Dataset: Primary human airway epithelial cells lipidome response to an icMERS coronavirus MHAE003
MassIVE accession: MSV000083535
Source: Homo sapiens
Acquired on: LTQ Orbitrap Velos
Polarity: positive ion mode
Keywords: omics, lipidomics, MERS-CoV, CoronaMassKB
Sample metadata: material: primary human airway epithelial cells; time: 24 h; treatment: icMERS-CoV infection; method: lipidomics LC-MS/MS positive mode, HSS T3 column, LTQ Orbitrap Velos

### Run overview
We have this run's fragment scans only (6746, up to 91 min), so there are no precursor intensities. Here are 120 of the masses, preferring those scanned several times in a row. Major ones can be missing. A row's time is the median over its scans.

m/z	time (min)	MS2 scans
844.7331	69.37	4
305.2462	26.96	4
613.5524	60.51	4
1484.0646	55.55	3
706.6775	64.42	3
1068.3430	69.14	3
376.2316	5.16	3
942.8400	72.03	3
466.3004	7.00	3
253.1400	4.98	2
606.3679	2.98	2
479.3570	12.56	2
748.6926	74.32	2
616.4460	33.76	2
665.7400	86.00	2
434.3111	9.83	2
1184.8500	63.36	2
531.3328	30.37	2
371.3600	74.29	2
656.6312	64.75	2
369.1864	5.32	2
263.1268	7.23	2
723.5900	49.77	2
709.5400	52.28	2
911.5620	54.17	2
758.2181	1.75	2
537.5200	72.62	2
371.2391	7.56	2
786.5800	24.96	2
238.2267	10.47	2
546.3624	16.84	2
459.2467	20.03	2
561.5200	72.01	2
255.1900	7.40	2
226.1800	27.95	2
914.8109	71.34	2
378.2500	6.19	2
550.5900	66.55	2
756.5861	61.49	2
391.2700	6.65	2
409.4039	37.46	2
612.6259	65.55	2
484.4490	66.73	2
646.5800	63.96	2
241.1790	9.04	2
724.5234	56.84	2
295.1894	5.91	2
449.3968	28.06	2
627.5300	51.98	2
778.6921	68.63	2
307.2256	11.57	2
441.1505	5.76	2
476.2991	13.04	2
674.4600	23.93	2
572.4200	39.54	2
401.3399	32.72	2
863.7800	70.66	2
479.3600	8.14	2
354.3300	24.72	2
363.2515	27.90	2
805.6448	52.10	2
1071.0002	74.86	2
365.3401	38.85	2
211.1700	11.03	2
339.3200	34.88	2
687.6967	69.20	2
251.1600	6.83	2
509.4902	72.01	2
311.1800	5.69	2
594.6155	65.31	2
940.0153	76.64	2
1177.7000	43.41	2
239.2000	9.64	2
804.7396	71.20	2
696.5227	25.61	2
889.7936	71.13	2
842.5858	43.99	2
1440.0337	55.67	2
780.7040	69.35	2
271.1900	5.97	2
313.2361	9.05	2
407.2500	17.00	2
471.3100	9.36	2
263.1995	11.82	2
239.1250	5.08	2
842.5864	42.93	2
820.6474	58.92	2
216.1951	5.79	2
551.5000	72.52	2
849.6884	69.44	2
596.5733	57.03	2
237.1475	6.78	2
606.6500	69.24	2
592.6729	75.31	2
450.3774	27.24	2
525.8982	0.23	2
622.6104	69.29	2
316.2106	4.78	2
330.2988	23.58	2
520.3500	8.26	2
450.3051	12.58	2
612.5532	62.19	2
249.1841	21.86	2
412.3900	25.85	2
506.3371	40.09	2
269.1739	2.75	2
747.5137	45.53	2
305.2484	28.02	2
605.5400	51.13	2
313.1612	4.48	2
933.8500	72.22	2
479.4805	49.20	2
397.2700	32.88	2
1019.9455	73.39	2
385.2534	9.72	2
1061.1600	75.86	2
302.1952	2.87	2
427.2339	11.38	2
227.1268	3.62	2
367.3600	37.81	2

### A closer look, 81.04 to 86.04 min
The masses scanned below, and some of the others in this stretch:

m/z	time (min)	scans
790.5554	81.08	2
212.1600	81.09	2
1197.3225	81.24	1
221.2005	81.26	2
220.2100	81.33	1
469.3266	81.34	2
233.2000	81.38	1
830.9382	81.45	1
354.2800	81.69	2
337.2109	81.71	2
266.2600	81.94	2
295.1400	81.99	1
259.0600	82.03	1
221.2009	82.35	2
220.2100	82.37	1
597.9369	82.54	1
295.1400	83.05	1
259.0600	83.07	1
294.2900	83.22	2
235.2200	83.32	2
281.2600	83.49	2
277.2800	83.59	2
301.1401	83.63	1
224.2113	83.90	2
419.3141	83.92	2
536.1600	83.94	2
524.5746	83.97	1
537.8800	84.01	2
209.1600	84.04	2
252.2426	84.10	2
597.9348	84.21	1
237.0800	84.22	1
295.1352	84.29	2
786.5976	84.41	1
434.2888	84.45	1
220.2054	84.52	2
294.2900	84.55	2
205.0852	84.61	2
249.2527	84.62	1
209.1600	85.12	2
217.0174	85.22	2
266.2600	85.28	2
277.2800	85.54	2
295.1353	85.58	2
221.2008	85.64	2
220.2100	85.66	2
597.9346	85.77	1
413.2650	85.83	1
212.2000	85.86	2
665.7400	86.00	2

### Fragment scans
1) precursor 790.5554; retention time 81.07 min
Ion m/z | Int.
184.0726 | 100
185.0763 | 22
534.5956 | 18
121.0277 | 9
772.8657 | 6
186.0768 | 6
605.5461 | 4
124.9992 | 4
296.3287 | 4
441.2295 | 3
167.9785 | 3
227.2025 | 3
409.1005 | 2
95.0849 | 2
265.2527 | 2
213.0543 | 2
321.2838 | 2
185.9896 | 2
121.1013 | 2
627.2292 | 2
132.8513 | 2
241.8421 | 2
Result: Peaks explained: 534.5956 C37H76N+, 184.0726 C5H15NO4P+, 121.0277 C7H5O2+. C42H81NO10P+; most likely C42H80NO10P as [M+H]+. No structure assigned. Confidence 0.89. Likely class: Glycerophospholipids.

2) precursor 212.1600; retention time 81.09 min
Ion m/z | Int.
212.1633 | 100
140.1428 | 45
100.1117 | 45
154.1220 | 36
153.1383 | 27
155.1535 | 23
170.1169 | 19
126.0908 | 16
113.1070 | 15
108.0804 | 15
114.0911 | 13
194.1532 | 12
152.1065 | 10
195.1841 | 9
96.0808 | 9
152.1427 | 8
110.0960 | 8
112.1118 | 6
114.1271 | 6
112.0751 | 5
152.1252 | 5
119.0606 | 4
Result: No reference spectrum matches. Formula: undetermined. Small ions: 114.1271 C7H16N+, 100.1117 C6H14N+.

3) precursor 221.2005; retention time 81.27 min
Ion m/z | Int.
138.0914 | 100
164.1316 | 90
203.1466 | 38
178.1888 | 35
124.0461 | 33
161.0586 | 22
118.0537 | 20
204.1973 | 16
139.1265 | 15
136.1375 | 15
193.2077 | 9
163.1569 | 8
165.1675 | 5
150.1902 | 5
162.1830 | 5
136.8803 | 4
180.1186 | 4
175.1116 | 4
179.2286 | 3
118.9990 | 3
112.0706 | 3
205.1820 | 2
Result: Tentative composition C14H25N2+. Much of the strong signal is not assigned to this ion.

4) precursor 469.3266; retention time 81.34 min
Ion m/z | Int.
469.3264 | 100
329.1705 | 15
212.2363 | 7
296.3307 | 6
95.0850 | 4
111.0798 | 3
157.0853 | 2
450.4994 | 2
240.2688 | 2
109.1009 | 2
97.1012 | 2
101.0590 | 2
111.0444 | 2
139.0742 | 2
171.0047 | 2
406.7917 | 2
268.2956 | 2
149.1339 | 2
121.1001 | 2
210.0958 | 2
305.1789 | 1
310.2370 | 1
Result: Fragments: 329.1705 C18H26NaO4+, 157.0853 C8H13O3+, 111.0798 C7H11O+, 109.1009 C8H13+, 97.1012 C7H13+, 95.0850 C7H11+. Tentative composition C28H46NaO4+. Confidence 0.68. Likely class: Benzene and substituted derivatives.

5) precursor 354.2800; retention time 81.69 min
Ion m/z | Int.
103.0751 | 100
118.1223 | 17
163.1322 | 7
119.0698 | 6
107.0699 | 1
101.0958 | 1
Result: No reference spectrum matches. Formula: undetermined. Small ions: 119.0698 C5H11O3+, 118.1223 C6H16NO+.

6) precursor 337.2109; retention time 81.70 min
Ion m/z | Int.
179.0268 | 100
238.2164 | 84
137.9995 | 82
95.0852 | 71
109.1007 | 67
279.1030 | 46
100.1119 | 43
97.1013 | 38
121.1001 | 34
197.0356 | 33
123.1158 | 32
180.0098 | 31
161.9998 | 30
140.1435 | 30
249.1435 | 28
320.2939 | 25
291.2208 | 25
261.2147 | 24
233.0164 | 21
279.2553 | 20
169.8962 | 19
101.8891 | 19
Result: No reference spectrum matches. Formula: undetermined. Small ions: 121.1001 C9H13+, 109.1007 C8H13+, 100.1119 C6H14N+, 97.1013 C7H13+, 95.0852 C7H11+.

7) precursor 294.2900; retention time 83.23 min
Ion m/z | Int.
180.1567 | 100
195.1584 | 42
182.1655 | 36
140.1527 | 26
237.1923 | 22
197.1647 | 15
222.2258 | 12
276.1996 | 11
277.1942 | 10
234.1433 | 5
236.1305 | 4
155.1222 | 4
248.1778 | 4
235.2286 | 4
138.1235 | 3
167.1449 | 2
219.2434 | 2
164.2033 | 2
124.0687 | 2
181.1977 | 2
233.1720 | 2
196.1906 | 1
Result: Ion formula C18H36N3+; adduct and structure open. This scan alone may not settle the call. Much of the strong signal is not assigned to this ion.

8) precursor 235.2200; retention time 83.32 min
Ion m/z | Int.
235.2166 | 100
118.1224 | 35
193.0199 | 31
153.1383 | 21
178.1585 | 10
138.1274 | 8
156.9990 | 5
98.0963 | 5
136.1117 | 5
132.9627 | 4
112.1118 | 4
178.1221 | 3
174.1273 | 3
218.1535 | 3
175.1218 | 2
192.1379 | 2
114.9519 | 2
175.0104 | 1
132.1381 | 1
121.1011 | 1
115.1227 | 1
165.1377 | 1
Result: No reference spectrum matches. Formula: undetermined.

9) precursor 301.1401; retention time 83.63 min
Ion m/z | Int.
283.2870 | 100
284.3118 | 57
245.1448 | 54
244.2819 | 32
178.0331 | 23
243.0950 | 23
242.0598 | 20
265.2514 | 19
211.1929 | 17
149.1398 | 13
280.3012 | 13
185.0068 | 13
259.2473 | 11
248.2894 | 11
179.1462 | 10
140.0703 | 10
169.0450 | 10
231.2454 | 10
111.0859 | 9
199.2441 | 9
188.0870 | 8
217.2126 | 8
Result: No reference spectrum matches. Formula: undetermined. Small ions: 149.1398 C5H17N4O+, 140.0703 C7H10NO2+.

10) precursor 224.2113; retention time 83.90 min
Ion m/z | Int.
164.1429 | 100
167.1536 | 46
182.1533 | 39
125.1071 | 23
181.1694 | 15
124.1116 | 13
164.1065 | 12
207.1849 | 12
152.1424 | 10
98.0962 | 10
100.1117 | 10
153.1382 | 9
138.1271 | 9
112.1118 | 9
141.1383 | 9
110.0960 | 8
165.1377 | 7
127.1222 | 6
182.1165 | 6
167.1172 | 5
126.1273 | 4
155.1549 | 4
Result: Peaks explained: 167.1536 C10H19N2+, 164.1429 C11H18N+, 125.1071 C7H13N2+. C13H26N3+; most likely C13H25N3 as [M+H]+. No structure assigned. Confidence 0.87.
Chance of each structure for C13H25N3 [M+H]+:
- CC(C)C1N2CC3(C)CN1CC(C)(C2)C3N (0.11)
- not listed (0.89)

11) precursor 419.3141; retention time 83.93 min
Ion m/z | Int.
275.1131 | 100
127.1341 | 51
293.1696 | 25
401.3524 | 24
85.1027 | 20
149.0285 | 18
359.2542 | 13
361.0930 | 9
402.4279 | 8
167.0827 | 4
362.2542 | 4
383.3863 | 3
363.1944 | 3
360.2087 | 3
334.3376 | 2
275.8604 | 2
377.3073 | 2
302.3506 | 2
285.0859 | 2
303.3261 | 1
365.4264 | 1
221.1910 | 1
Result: Tentative composition C26H43O4+. This scan alone may not settle the call. Much of the strong signal is not assigned to this ion.

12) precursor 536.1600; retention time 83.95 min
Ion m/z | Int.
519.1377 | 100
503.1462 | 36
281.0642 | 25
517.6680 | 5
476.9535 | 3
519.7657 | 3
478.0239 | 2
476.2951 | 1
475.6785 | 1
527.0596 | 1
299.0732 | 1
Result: Likely siloxane background ion. This scan alone may not settle the call. Confidence 0.93.

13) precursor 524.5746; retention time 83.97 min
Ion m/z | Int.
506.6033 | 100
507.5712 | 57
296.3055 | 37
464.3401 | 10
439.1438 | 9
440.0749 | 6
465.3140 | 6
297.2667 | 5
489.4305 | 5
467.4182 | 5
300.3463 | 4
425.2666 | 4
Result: Tentative composition C35H74NO+.

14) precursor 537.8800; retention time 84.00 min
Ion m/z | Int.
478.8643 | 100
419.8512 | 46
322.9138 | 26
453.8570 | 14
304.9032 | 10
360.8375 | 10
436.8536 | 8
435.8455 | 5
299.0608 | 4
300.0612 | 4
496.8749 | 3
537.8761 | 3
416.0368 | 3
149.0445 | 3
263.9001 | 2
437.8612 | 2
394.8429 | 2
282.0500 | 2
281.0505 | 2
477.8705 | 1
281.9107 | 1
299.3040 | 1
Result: Likely inorganic or metal-containing ion. Confidence 0.80.

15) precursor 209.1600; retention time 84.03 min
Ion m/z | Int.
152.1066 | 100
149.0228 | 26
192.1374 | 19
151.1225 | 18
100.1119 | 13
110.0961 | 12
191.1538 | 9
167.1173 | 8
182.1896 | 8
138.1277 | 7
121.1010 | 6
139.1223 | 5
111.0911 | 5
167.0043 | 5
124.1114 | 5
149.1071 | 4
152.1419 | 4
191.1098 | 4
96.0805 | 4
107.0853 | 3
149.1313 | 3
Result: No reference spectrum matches. Formula: undetermined.

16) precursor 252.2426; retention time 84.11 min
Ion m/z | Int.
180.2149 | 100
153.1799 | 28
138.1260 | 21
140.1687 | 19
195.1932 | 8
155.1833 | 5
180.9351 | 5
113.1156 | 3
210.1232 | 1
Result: Ion formula C15H30N3+; adduct and structure open. This scan alone may not settle the call. Much of the strong signal is not assigned to this ion.

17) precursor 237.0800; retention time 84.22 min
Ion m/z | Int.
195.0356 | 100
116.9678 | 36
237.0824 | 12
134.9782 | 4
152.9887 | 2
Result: Likely inorganic or metal-containing ion. Confidence 0.93.

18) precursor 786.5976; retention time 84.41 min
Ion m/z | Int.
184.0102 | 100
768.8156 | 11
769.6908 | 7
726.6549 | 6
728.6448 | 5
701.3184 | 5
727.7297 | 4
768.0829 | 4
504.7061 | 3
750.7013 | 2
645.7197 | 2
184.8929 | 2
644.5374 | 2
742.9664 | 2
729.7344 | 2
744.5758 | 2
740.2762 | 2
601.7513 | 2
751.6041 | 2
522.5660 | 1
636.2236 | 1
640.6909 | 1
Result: Tentative composition C44H85NO8P+.

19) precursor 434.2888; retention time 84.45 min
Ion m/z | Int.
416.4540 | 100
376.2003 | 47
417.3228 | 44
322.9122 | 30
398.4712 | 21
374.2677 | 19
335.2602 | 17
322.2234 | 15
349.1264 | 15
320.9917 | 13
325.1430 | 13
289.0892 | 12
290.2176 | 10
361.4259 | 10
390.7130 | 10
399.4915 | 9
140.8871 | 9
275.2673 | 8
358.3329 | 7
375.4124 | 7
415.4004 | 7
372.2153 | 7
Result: Fragments: 374.2677 C23H36NO3+, 372.2153 C22H30NO4+. Tentative composition C25H40NO5+. Much of the strong signal is not assigned to this ion.

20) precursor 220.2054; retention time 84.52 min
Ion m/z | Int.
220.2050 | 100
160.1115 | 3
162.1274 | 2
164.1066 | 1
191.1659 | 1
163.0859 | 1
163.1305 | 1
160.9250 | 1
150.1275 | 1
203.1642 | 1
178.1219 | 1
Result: Peaks explained: 162.1274 C11H16N+, 150.1275 C10H16N+. Tentative composition C15H26N+.

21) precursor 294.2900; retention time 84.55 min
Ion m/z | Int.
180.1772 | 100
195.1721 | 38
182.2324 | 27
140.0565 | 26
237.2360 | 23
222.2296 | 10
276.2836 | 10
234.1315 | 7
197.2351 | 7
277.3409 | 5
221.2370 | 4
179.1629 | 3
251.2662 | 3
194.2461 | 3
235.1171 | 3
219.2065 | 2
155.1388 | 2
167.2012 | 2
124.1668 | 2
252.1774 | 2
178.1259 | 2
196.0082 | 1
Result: Ion formula C18H36N3+; adduct and structure open. This scan alone may not settle the call. Much of the strong signal is not assigned to this ion.

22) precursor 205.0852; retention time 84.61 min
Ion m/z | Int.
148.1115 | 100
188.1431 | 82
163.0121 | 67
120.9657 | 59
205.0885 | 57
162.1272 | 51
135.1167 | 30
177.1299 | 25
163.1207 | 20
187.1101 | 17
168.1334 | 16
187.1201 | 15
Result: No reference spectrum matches. Formula: undetermined.

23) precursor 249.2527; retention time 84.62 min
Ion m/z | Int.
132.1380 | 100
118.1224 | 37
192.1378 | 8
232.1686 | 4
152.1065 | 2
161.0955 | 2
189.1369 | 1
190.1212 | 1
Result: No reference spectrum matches. Formula: undetermined. Small ions: 132.1380 C7H18NO+, 118.1224 C6H16NO+.

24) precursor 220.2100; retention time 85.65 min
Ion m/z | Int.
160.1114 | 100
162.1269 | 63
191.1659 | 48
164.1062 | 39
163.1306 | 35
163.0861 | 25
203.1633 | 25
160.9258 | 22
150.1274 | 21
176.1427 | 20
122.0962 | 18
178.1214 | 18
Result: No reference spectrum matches. Formula: undetermined.

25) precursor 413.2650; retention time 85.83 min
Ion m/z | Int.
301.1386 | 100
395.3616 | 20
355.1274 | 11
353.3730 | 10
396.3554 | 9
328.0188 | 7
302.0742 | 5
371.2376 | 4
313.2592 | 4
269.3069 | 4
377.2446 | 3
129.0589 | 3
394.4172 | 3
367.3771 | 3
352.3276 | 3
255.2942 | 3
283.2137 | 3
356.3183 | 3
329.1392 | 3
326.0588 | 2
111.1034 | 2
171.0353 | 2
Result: Tentative composition C24H38NaO4+. Confidence 0.68.
Chance of each structure for C24H38O4 [M+Na]+:
- Diisooctyl phthalate, CC(C)CCCCCOC(=O)c1ccccc1C(=O)OCCCCCC(C)C (0.07)
- Dioctyl Phthalate, CCCCCCCCOC(=O)c1ccccc1C(=O)OCCCCCCCC (0.04)
- not listed (0.89)

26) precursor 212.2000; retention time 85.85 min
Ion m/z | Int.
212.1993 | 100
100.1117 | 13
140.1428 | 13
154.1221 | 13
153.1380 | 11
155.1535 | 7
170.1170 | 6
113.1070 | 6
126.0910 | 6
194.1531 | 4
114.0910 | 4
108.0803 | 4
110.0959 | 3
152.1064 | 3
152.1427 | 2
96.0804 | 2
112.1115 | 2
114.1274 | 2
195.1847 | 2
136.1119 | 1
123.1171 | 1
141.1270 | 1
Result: Peaks explained: 140.1428 C9H18N+, 100.1117 C6H14N+. Tentative composition C13H26NO+. Confidence 0.56.

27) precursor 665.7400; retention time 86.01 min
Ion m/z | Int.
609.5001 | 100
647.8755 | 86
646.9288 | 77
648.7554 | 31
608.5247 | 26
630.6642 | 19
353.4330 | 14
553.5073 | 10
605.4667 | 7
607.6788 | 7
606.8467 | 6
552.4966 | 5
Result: Likely inorganic or metal-containing ion. Confidence 0.65.

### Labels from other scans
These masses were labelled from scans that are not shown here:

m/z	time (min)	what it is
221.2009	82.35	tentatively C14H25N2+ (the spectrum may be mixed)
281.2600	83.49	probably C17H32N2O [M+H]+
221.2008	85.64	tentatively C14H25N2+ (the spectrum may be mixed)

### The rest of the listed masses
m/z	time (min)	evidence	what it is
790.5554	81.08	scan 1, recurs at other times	probably C42H80NO10P [M+H]+ (perhaps background, or a peak's tail)
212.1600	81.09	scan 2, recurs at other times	unknown (perhaps background, or a peak's tail)
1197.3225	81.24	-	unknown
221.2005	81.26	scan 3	tentatively C14H25N2+ (the spectrum may be mixed)
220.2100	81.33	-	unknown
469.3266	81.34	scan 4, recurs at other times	tentatively C28H46NaO4+ (perhaps background, or a peak's tail)
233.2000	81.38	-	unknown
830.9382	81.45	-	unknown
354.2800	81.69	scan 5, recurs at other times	unknown (perhaps background, or a peak's tail)
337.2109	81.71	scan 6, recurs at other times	unknown (perhaps background, or a peak's tail)
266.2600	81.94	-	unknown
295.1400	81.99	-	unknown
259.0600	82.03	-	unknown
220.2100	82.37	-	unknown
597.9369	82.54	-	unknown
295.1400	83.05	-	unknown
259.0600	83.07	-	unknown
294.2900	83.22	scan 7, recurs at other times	probably C18H36N3+ (the spectrum may be mixed) (perhaps background, or a peak's tail)
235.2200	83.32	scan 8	unknown
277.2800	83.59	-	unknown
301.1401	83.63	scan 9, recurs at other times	unknown (perhaps background, or a peak's tail)
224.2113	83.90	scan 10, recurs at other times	probably C13H25N3 [M+H]+ (perhaps background, or a peak's tail)
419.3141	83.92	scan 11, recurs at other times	tentatively C26H43O4+ (the spectrum may be mixed) (perhaps background, or a peak's tail)
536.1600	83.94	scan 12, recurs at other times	probably a siloxane background ion (perhaps background, or a peak's tail)
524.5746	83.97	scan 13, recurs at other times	tentatively C35H74NO+ (perhaps background, or a peak's tail)
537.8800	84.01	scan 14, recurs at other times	probably an inorganic or metal-containing ion (perhaps background, or a peak's tail)
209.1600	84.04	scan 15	unknown
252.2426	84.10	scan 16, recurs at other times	probably C15H30N3+ (the spectrum may be mixed) (perhaps background, or a peak's tail)
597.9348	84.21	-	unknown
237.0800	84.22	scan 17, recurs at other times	probably an inorganic or metal-containing ion (perhaps background, or a peak's tail)
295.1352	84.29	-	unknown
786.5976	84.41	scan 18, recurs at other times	tentatively C44H85NO8P+ (perhaps background, or a peak's tail)
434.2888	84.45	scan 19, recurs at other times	tentatively C25H40NO5+ (the spectrum may be mixed) (perhaps background, or a peak's tail)
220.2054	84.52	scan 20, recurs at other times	tentatively C15H26N+ (perhaps background, or a peak's tail)
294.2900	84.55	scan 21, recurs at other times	probably C18H36N3+ (the spectrum may be mixed) (perhaps background, or a peak's tail)
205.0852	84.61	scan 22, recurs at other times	unknown (perhaps background, or a peak's tail)
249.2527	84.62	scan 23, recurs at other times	unknown (perhaps background, or a peak's tail)
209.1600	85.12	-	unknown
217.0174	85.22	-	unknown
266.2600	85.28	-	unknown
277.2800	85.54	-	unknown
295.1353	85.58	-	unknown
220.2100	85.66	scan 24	unknown
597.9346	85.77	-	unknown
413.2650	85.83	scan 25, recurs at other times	tentatively C24H38NaO4+ (perhaps background, or a peak's tail)
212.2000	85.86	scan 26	tentatively C13H26NO+
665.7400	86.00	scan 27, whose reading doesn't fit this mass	unknown